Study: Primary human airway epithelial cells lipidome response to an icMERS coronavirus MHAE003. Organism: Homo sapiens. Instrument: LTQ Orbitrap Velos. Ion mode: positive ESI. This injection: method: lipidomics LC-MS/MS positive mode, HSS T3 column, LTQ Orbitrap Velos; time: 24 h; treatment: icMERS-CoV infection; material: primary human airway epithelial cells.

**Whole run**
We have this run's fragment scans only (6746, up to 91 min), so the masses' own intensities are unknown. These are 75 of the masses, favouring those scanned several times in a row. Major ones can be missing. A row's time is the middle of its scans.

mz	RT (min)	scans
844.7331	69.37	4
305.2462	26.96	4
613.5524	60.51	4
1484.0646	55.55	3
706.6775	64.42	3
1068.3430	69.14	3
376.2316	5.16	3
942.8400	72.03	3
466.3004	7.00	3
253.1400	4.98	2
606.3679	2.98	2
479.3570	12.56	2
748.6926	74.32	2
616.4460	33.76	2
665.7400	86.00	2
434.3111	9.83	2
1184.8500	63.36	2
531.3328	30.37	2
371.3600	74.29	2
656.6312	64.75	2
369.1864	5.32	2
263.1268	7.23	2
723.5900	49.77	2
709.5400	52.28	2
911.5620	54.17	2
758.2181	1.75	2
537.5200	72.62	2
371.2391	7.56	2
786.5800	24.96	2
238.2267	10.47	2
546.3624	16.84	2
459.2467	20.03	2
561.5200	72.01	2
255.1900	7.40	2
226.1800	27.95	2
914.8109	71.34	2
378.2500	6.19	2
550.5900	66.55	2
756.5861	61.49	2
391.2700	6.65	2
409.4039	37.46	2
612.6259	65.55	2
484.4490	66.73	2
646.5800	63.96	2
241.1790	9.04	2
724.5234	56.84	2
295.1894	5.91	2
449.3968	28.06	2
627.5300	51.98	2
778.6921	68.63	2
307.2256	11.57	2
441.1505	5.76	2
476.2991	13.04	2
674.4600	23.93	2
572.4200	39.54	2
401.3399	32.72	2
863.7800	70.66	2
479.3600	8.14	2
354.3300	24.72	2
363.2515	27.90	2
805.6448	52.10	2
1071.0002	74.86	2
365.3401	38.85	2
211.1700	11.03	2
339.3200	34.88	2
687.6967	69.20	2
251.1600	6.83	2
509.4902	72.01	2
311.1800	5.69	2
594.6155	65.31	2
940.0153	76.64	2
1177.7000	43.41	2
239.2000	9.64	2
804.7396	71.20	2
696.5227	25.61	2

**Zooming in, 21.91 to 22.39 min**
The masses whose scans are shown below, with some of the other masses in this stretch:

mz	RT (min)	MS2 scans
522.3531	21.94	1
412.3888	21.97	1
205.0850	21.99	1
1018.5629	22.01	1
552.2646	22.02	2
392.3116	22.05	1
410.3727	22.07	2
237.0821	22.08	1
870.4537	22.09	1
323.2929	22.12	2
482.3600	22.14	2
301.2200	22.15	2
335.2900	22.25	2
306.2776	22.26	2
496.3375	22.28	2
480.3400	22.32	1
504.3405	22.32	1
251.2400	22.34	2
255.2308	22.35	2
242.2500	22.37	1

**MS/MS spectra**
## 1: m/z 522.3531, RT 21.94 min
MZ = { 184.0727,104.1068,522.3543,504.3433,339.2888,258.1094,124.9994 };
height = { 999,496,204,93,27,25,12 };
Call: Level 3: LPC 18:1 | C26H52NO7P | [M+H]+. Double-bond position and branching are not determined.
Peak assignments: 104.1068 C5H14NO+; 184.0727 C5H15NO4P+; 504.3433 C26H51NO6P+; 522.3543 precursor

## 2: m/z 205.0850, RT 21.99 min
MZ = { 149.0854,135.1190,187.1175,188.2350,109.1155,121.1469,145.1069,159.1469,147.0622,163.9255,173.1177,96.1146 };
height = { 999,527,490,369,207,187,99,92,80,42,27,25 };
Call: The ion is C12H13O3+. A better scan would help confirm this. Some main peaks are unassigned, so the spectrum may be mixed.

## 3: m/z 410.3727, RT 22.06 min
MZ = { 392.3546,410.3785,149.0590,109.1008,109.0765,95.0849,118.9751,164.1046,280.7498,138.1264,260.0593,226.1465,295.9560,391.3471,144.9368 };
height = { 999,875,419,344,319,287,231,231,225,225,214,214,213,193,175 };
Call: Small ions: 138.1264 C9H16N+, 109.1008 C8H13+, 109.0765 C6H9N2+, 95.0849 C7H11+. No formula scored well. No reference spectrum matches.

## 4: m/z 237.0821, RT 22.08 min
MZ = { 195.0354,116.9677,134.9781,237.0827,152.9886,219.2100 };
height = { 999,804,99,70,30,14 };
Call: Reads as inorganic or metal-containing ion.

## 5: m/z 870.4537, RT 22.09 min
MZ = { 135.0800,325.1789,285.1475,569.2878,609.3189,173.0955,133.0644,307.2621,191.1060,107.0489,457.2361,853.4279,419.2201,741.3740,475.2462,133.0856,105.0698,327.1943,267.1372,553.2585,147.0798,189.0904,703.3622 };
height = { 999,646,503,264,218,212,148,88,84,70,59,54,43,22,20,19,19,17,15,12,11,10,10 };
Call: C54H64NO9+; most likely C54H60O9 as [M+NH4]+. No structure assigned.
Structure candidates for C54H60O9 [M+NH4]+, most likely first: CC1(C)c2ccc(cc2)OCC(O)COc2ccc(cc2)C(C)(C)c2ccc(cc2)OCC(O)COc2ccc(cc2)C(C)(C)c2ccc(cc2)OCC(O)COc2ccc1cc2 (16%); CC(C)(c1ccc(O)cc1)c1ccc(OCC(O)COc2ccc(C(C)(C)c3ccc(OCC(O)COc4ccc(C(C)(C)c5ccc(OCC6CO6)cc5)cc4)cc3)cc2)cc1 (in silico) (6%); C=C(C)c1ccccc1OCC(O)COc1ccc(C(C)(C)c2ccc(OCC(O)COc3ccc(C(C)(C)c4ccc(OCC(O)COc5ccccc5)cc4)cc3)cc2)cc1 (in silico) (3%); something else (75%)
Peak assignments: 107.0489 C7H7O+; 133.0644 C9H9O+; 135.0800 C9H11O+; 173.0955 C12H13O+; 191.1060 C12H15O2+; 285.1475 C18H21O3+; 307.2621 C20H35O2+; 325.1789 C21H25O3+; 419.2201 C27H31O4+; 457.2361 C30H33O4+; 569.2878 C36H41O6+; 609.3189 C39H45O6+; 853.4279 C54H61O9+

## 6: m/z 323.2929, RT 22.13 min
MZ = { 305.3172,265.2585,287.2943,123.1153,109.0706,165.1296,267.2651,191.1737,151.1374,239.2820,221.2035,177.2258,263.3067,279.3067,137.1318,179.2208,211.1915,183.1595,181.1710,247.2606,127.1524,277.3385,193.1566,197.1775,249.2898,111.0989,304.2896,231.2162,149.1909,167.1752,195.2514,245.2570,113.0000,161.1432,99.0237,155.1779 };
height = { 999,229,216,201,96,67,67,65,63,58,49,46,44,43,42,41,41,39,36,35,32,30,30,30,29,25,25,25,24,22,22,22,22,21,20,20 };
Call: The ion is C21H39O2+. A better scan would help confirm this. Some main peaks are unassigned, so the spectrum may be mixed.

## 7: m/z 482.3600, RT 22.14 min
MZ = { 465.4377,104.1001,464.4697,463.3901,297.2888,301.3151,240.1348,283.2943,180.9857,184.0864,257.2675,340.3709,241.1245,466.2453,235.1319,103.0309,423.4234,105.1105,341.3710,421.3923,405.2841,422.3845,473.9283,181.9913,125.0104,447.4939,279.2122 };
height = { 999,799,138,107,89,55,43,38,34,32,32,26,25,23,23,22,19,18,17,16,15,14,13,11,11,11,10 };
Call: The ion is C24H53NO6P+. A better scan would help confirm this. Some main peaks are unassigned, so the spectrum may be mixed.

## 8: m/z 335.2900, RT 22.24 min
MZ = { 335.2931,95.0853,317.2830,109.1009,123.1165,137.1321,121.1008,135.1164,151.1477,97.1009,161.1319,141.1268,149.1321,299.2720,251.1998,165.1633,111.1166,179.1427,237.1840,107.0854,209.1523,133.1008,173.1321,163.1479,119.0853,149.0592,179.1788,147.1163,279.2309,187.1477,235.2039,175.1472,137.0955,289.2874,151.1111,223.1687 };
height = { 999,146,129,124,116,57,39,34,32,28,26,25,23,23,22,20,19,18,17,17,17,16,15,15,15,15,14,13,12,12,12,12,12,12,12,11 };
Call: Ion formula probably C22H39O2+.
Peak assignments: 95.0853 C7H11+; 97.1009 C7H13+; 107.0854 C8H11+; 109.1009 C8H13+; 111.1166 C8H15+; 119.0853 C9H11+; 121.1008 C9H13+; 123.1165 C9H15+; 133.1008 C10H13+; 135.1164 C10H15+; 137.0955 C9H13O+; 137.1321 C10H17+; 141.1268 C9H17O+; 147.1163 C11H15+; 149.1321 C11H17+; 151.1111 C10H15O+; 151.1477 C11H19+; 161.1319 C12H17+; 163.1479 C12H19+; 165.1633 C12H21+; 173.1321 C13H17+; 175.1472 C13H19+; 179.1427 C12H19O+; 179.1788 C13H23+; 209.1523 C13H21O2+; 223.1687 C14H23O2+; 235.2039 C16H27O+; 237.1840 C15H25O2+; 251.1998 C16H27O2+; 279.2309 C18H31O2+; 289.2874 C21H37+; 299.2720 C22H35+; 317.2830 C22H37O+; 335.2931 precursor

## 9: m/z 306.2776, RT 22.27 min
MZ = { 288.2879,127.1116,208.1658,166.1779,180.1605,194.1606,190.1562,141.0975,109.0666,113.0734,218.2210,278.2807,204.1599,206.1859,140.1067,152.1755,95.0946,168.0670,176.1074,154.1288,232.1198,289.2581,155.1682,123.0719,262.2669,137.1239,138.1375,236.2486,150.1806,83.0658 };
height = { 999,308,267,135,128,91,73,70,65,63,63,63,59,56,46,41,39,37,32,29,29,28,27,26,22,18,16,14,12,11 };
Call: Ion formula probably C20H36NO+. Some main peaks are unassigned, so the spectrum may be mixed.

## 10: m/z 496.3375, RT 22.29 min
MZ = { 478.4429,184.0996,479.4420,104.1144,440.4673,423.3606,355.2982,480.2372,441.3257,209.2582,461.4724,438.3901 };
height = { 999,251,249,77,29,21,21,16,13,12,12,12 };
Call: The ion is C24H51NO7P+. A better scan would help confirm this. Some main peaks are unassigned, so the spectrum may be mixed.

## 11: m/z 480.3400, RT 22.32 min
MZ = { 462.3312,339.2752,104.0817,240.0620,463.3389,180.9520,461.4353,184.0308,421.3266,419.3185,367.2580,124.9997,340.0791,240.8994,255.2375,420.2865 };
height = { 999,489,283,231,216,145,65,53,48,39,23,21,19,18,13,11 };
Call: Precursor loses H2O to 462.3312. Small ions: 104.0817 C3H10N3O+. Tentative formulas, best first: C26H46N3O5+, score 0.47. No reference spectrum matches.

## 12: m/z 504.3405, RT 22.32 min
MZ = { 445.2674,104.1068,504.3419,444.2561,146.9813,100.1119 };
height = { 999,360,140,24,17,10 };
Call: Tentatively the lipid LPC O-16:0 (C24H52NO6P, [M+Na]+).
Peak assignments: 104.1068 C5H14NO+; 445.2674 C21H43NaO6P+; 504.3419 precursor

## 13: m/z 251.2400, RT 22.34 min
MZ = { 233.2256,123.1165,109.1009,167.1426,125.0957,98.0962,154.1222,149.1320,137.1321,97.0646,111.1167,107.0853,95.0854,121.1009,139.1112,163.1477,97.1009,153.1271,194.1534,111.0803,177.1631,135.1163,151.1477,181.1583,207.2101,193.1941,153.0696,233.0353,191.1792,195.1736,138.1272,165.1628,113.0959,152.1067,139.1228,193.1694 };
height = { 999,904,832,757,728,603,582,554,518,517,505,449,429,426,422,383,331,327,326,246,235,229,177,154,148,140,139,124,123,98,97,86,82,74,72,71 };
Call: No formula scored well. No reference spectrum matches.

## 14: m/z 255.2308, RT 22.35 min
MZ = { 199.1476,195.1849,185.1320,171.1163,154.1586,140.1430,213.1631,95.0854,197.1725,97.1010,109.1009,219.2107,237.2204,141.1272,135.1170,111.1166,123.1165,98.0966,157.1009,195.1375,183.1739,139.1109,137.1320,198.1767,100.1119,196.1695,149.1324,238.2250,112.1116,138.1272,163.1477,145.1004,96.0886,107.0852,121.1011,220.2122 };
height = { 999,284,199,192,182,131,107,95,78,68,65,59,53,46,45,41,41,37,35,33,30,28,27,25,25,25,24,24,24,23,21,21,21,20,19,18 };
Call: Small ions: 109.1009 C8H13+, 97.1010 C7H13+, 95.0854 C7H11+. No formula scored well. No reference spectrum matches.

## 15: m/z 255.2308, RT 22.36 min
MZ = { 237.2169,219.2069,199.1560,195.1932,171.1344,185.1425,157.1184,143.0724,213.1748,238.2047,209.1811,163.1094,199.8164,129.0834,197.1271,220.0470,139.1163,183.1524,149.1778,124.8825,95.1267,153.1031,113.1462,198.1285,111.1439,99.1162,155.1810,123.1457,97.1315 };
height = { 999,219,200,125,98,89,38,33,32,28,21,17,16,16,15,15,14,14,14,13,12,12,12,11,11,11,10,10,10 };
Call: C16H31O2+; most likely C16H30O2 as [M+H]+. No structure assigned.

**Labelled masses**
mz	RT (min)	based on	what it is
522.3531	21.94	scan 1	LPC 18:1, C26H52NO7P [M+H]+
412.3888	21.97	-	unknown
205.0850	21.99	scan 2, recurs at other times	probably C12H13O3+ (the spectrum may be mixed) (perhaps background, or a peak's tail)
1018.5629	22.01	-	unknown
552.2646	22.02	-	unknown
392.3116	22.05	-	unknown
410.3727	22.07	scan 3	unknown
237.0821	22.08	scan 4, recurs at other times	probably an inorganic or metal-containing ion (perhaps background, or a peak's tail)
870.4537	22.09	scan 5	probably C54H60O9 [M+NH4]+
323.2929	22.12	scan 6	probably C21H39O2+ (the spectrum may be mixed)
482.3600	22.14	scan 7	probably C24H53NO6P+ (the spectrum may be mixed)
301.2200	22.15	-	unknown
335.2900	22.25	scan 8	tentatively C22H39O2+
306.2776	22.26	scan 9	tentatively C20H36NO+ (the spectrum may be mixed)
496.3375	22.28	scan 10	probably C24H51NO7P+ (the spectrum may be mixed)
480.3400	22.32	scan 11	unknown
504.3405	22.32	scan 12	tentatively LPC O-16:0, C24H52NO6P [M+Na]+
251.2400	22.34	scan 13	unknown
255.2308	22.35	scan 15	probably C16H30O2 [M+H]+
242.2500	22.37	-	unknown